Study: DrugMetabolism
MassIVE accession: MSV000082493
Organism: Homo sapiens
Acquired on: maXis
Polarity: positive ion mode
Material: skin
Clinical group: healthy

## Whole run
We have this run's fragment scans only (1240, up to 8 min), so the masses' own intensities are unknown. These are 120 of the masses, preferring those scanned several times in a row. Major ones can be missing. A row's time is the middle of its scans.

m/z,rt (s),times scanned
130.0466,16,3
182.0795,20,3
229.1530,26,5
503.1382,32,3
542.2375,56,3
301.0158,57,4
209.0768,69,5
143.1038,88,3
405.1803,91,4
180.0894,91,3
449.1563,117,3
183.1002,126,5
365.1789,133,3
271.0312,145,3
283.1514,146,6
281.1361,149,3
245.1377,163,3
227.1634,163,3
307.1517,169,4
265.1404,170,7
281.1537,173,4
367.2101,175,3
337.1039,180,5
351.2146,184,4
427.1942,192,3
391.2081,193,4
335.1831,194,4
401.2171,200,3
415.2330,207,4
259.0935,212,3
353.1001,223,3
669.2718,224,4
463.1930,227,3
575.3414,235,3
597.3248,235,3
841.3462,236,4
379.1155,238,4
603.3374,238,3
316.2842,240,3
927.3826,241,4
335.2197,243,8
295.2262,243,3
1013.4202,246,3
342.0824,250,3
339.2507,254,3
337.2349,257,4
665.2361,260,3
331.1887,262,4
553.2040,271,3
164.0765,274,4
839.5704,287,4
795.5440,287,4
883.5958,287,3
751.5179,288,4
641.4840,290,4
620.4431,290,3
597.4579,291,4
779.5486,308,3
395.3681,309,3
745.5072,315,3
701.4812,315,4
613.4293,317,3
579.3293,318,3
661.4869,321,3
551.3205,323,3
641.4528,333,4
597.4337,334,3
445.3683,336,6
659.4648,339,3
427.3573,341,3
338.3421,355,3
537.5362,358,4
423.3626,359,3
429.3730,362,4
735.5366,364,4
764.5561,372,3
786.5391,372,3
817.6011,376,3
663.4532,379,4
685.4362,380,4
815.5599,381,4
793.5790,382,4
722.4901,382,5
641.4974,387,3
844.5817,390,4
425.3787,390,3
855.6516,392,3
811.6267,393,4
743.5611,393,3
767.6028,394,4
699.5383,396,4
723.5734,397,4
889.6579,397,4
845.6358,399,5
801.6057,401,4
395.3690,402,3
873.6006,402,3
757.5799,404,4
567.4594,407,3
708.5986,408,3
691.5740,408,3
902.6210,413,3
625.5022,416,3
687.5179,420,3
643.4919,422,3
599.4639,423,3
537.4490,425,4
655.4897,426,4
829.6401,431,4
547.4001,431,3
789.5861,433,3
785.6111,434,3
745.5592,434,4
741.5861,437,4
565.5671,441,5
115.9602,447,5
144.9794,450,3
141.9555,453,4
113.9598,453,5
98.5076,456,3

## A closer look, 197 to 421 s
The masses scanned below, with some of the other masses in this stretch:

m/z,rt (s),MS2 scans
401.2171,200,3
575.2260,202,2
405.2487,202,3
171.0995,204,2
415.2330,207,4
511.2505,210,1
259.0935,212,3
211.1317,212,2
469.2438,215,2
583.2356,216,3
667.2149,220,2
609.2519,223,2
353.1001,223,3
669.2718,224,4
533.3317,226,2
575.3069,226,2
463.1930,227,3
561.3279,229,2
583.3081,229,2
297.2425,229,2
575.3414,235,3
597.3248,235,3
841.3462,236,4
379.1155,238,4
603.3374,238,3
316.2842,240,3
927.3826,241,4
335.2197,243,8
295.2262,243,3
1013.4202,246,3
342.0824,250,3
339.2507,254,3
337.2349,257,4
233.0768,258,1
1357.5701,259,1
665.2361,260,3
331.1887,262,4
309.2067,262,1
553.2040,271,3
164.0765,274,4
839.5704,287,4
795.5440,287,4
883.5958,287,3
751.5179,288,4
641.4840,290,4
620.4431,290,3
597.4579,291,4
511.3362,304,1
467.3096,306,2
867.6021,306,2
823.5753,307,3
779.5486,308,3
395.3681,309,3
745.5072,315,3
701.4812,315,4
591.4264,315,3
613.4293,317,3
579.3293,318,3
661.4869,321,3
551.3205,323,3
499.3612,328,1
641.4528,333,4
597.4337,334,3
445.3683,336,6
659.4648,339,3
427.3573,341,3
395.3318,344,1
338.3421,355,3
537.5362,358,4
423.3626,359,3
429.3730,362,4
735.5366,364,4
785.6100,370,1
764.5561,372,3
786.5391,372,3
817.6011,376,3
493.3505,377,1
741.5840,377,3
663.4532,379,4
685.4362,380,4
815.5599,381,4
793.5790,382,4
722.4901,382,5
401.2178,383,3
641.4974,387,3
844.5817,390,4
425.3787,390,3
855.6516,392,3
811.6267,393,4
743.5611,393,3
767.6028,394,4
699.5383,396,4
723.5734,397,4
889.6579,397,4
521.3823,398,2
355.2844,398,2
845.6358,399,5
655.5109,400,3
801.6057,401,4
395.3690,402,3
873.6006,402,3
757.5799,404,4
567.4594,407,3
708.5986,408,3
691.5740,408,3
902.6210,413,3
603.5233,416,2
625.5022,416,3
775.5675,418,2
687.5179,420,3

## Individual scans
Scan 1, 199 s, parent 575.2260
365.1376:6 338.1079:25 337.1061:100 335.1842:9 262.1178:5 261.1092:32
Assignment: Best ion formula, uncertain: C31H36NaO9+.

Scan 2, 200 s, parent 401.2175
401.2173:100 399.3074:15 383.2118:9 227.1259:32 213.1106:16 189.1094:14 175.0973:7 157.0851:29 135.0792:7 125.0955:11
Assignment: Best ion formula, uncertain: C20H33O8+. This ion alone may not settle the call.
Peaks: 125.0955 C8H13O+; 135.0792 C9H11O+; 157.0851 C8H13O3+; 175.0973 C8H15O4+; 189.1094 C9H17O4+; 213.1106 C11H17O4+; 227.1259 C12H19O4+; 401.2173 C20H33O8+ (precursor)

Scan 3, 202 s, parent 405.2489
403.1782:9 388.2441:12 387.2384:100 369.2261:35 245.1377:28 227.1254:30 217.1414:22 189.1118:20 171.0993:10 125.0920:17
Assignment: Best ion formula, uncertain: C20H37O8+.
Peaks: 171.0993 C9H15O3+; 189.1118 C9H17O4+; 217.1414 C11H21O4+; 227.1254 C12H19O4+; 245.1377 C12H21O5+; 369.2261 C20H33O6+ loss of 2 H2O; 387.2384 C20H35O7+ loss of H2O

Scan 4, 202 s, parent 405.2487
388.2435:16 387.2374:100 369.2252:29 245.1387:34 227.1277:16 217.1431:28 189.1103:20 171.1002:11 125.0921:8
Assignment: Best ion formula, uncertain: C20H37O8+.
Peaks: 171.1002 C9H15O3+; 189.1103 C9H17O4+; 217.1431 C11H21O4+; 227.1277 C12H19O4+; 245.1387 C12H21O5+; 369.2252 C20H33O6+ loss of 2 H2O; 387.2374 C20H35O7+ loss of H2O

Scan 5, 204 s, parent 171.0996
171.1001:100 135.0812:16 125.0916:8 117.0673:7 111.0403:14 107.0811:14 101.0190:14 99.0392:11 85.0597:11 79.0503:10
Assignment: The ion is C9H15O3+. A better scan would help confirm this.

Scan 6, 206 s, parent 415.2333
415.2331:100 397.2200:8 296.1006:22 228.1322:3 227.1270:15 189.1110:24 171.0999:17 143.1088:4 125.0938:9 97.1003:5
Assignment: Best ion formula, uncertain: C21H35O8+.
Peaks: 97.1003 C7H13+; 171.0999 C9H15O3+; 189.1110 C9H17O4+; 227.1270 C12H19O4+; 397.2200 C21H33O7+ loss of H2O; 415.2331 C21H35O8+ (precursor)

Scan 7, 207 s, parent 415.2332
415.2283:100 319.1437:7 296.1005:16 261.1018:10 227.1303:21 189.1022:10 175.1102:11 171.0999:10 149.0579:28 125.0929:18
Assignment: The ion is C21H35O8+. A better scan would help confirm this.

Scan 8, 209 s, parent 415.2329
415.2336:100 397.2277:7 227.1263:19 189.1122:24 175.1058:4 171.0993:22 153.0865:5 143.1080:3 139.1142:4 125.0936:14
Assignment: Best ion formula, uncertain: C21H35O8+.
Peaks: 171.0993 C9H15O3+; 189.1122 C9H17O4+; 227.1263 C12H19O4+; 415.2336 C21H35O8+ (precursor)

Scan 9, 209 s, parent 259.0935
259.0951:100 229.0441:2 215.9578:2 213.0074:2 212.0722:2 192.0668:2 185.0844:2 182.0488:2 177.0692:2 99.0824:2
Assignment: Best ion formula, uncertain: C13H16NaO4+. A better scan would help confirm this.

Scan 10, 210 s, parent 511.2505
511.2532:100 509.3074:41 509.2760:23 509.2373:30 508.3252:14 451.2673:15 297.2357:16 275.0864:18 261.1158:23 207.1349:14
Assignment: Formula: undetermined. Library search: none.

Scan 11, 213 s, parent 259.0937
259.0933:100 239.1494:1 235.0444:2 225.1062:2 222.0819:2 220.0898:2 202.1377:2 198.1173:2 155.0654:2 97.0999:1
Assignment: Best ion formula, uncertain: C13H16NaO4+. A better scan would help confirm this.

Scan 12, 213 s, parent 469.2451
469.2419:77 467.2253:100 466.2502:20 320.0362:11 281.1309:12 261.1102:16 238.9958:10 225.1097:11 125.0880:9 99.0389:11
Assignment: Formula: undetermined. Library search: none.

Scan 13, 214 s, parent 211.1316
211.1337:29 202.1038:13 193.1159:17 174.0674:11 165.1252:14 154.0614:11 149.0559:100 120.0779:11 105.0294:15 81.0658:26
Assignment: The ion is C12H19O3+. A better scan would help confirm this. Much of the strong signal is not assigned to this ion.

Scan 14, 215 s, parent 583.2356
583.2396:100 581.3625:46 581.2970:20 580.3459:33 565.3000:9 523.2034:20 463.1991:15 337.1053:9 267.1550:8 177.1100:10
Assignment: Best ion formula, uncertain: C26H40NaO13+. A better scan would help confirm this.

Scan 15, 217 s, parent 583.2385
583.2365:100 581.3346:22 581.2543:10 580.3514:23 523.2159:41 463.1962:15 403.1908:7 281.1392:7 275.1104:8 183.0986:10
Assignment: Best ion formula, uncertain: C26H40NaO13+. A better scan would help confirm this.
Peaks: 183.0986 C8H16NaO3+; 281.1392 C15H21O5+; 583.2365 C26H40NaO13+ (precursor)

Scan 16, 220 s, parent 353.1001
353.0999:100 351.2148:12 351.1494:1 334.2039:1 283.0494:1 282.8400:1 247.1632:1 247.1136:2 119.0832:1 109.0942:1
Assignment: Best ion formula, uncertain: C18H18NaO6+. This ion alone may not settle the call.

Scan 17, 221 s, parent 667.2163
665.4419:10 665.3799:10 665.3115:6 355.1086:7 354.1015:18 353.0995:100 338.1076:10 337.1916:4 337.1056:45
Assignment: Formula candidates: C38H35O11+, score 0.34. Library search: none.

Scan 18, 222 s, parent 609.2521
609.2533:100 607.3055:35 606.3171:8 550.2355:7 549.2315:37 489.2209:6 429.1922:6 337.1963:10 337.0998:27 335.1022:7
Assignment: Best ion formula, uncertain: C28H42NaO13+. A better scan would help confirm this.
Peaks: 337.0998 C9H21O13+; 429.1922 C17H33O12+; 609.2533 C28H42NaO13+ (precursor)

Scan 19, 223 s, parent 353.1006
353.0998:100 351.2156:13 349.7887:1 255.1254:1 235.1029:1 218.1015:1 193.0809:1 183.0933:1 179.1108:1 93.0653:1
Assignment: The ion is C18H18NaO6+. This ion alone may not settle the call.

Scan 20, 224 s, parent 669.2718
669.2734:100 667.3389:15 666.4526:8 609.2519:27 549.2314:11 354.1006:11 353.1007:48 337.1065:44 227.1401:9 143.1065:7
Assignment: Precursor loses C2H4O2 to 609.2519. Formula candidates: C25H50O18P+, score 0.10. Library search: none.

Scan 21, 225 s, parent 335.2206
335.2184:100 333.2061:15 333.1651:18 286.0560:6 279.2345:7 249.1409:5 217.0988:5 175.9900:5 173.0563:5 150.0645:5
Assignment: Best ion formula, uncertain: C20H31O4+. A better scan would help confirm this.

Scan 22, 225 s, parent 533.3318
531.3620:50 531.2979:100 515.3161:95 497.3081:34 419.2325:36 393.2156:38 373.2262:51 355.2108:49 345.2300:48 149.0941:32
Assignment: Best ion formula, uncertain: C27H49O10+. A better scan would help confirm this.

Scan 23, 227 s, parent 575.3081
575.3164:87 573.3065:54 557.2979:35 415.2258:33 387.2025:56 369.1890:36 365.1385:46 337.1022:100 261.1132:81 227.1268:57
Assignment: Precursor loses H2O to 557.2979. Formula: undetermined. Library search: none.

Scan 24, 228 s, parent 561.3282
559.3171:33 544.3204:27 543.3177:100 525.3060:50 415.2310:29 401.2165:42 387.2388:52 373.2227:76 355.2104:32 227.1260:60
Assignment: Best ion formula, uncertain: C28H49O11+.
Peaks: 227.1260 C12H19O4+; 355.2104 C19H31O6+; 373.2227 C19H33O7+; 387.2388 C20H35O7+; 401.2165 C20H33O8+; 415.2310 C21H35O8+; 525.3060 C28H45O9+ loss of 2 H2O; 543.3177 C28H47O10+ loss of H2O

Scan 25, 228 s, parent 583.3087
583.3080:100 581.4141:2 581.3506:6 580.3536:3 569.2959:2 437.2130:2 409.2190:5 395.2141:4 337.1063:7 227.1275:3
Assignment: Best ion formula, uncertain: C28H48NaO11+. This ion alone may not settle the call.

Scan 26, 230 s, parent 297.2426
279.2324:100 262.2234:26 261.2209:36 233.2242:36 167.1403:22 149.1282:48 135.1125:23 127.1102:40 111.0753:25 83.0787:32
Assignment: The ion is C18H33O3+. A better scan would help confirm this. Much of the strong signal is not assigned to this ion.

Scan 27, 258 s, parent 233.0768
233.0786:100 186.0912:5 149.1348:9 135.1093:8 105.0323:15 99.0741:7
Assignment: Best ion formula, uncertain: C11H14NaO4+. May be an in-source fragment.

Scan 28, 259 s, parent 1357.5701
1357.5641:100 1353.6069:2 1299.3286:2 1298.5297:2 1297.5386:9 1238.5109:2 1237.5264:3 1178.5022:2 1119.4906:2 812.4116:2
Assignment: Precursor loses C2H4O2 to 1297.5386. Formula: undetermined. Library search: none.

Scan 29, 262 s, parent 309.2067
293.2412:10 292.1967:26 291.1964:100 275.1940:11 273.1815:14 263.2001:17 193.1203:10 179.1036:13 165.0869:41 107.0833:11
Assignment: Best ion formula, uncertain: C18H29O4+.
Peaks: 193.1203 C12H17O2+; 263.2001 C17H27O2+ loss of CH2O2; 273.1815 C18H25O2+ loss of 2 H2O; 291.1964 C18H27O3+ loss of H2O

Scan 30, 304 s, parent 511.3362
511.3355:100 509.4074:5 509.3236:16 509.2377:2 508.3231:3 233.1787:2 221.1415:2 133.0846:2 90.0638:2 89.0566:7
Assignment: The ion is C30H48NaO5+. This ion alone may not settle the call.

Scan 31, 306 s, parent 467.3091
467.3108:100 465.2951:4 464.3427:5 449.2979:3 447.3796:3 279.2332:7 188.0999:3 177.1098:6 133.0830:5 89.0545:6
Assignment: Precursor loses H2O to 449.2979. Formula: undetermined. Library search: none.

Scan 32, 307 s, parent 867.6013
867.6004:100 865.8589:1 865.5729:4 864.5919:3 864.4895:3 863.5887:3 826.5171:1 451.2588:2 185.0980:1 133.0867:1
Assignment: Best ion formula, uncertain: C43H88NaO15+. This ion alone may not settle the call.

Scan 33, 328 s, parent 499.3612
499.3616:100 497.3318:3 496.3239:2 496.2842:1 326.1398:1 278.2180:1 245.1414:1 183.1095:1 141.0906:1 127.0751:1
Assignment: Formula: undetermined. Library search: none.

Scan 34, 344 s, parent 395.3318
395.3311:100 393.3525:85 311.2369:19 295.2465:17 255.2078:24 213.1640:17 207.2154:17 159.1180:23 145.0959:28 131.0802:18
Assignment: Best ion formula, uncertain: C28H43O+. A better scan would help confirm this.

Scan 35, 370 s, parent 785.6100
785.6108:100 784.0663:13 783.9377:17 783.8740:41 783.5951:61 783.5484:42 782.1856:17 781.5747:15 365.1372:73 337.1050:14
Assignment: Formula: undetermined. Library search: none.

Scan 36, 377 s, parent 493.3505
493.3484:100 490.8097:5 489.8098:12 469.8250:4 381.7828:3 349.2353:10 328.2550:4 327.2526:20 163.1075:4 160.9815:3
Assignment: Best ion formula, uncertain: C27H50NaO6+.

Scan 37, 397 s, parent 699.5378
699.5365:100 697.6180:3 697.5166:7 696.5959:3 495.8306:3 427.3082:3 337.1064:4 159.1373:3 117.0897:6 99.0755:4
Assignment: Formula: undetermined. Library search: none.

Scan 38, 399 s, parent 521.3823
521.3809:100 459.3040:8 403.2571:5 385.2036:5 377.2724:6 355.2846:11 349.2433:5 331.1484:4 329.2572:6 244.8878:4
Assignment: Best ion formula, uncertain: C29H54NaO6+. A better scan would help confirm this.

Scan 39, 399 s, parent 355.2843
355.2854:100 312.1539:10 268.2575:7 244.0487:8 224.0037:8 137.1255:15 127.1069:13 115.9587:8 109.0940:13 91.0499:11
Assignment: Best ion formula, uncertain: C21H39O4+. A better scan would help confirm this.

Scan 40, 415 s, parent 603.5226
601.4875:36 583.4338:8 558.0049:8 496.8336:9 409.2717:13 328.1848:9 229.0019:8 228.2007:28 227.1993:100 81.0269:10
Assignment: Likely formula C35H70O7 ([M+H]+, ion C35H71O7+). A better scan would help confirm this.
Possible structures for C35H70O7 [M+H]+ (probability): CCCCCCCCCCCCCOCCOCCOCCOCCOCCOC(=O)CCCCCCCCCCC, p=40%; other, p=60%
Peaks: 227.1993 C14H27O2+

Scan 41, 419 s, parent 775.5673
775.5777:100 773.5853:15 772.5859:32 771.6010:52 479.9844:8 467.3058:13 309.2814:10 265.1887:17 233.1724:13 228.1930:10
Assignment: Best ion formula, uncertain: C44H80NaO9+. This ion alone may not settle the call.

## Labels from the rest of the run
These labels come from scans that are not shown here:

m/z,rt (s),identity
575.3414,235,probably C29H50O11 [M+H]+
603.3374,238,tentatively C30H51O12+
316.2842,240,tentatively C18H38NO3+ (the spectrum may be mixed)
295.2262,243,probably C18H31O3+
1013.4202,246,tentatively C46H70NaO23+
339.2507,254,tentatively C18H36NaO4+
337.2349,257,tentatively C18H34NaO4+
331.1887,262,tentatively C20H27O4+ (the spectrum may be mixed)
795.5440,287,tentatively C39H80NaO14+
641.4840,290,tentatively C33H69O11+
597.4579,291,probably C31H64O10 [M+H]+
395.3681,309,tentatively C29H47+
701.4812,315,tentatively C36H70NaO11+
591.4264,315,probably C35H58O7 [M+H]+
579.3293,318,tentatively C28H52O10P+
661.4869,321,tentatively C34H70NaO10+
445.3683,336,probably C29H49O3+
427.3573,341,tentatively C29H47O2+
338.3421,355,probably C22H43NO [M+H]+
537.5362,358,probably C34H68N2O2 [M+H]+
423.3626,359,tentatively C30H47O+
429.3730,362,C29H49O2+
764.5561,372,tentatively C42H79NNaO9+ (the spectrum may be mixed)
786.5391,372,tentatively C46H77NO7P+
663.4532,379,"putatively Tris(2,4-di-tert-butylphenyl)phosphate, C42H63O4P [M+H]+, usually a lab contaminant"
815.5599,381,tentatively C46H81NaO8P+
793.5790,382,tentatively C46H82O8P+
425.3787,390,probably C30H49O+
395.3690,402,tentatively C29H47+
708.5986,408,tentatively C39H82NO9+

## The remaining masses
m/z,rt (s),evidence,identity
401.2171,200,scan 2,tentatively C20H33O8+
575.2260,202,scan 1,tentatively C31H36NaO9+
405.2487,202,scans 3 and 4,tentatively C20H37O8+
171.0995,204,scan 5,probably C9H15O3+
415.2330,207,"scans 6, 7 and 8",tentatively C21H35O8+
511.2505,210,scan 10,unlabelled
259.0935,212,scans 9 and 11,tentatively C13H16NaO4+
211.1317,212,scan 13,probably C12H19O3+ (the spectrum may be mixed)
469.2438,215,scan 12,unlabelled
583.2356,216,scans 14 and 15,tentatively C26H40NaO13+
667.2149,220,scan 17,unlabelled
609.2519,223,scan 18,tentatively C28H42NaO13+
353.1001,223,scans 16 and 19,tentatively C18H18NaO6+
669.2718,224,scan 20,unlabelled
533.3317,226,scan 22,tentatively C27H49O10+
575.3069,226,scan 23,unlabelled
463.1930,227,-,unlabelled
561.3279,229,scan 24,tentatively C28H49O11+
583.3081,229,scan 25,tentatively C28H48NaO11+
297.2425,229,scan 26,probably C18H33O3+ (the spectrum may be mixed)
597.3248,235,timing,probably [M+Na]+ of the molecule that gives 575.3414 (C29H50O11)
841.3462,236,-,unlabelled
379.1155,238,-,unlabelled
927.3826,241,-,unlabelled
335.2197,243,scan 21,tentatively C20H31O4+
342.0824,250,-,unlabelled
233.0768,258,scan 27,tentatively C11H14NaO4+
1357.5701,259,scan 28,unlabelled
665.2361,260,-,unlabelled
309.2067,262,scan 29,tentatively C18H29O4+
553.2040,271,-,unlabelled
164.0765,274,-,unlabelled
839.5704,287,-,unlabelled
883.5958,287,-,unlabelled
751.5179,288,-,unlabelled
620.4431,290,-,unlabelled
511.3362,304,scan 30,probably C30H48NaO5+
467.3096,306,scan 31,unlabelled
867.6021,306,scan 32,tentatively C43H88NaO15+
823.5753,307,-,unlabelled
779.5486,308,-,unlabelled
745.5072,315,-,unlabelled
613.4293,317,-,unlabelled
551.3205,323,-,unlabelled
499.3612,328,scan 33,unlabelled
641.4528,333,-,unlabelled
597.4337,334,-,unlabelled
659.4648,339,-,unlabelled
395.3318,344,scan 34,tentatively C28H43O+
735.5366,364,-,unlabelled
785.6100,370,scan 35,unlabelled
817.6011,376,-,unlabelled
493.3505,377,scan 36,tentatively C27H50NaO6+
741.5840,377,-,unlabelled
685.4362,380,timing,"probably [M+Na]+ of the molecule that gives 663.4532 (putatively Tris(2,4-di-tert-butylphenyl)phosphate), usually a lab contaminant"
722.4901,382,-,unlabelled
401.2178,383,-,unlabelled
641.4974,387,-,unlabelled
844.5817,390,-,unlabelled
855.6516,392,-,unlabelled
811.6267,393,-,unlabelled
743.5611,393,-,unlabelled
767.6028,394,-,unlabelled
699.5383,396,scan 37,unlabelled
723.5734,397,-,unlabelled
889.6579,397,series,"likely an ethoxylated polymer, one of a series with steps of C2H4O"
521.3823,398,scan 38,tentatively C29H54NaO6+
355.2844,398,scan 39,tentatively C21H39O4+
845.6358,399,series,"likely an ethoxylated polymer, one of a series with steps of C2H4O"
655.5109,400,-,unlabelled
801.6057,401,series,"likely an ethoxylated polymer, one of a series with steps of C2H4O"
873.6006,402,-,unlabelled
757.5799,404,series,"likely an ethoxylated polymer, one of a series with steps of C2H4O"
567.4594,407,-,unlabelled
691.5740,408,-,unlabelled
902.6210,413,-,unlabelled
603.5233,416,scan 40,probably C35H70O7 [M+H]+
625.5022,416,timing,probably [M+Na]+ of the molecule that gives 603.5233 (C35H70O7)
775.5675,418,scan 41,tentatively C44H80NaO9+
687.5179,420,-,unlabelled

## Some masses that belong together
- At 235 s, 2 masses probably come from one molecule, C29H50O11: 575.3414 [M+H]+ and 597.3248 [M+Na]+.
- At 379 s, 2 masses probably come from one molecule, putatively Tris(2,4-di-tert-butylphenyl)phosphate (C42H63O4P), usually a lab contaminant: 663.4532 [M+H]+ and 685.4362 [M+Na]+.
- At 416 s, 2 masses probably come from one molecule, C35H70O7: 603.5233 [M+H]+ and 625.5022 [M+Na]+.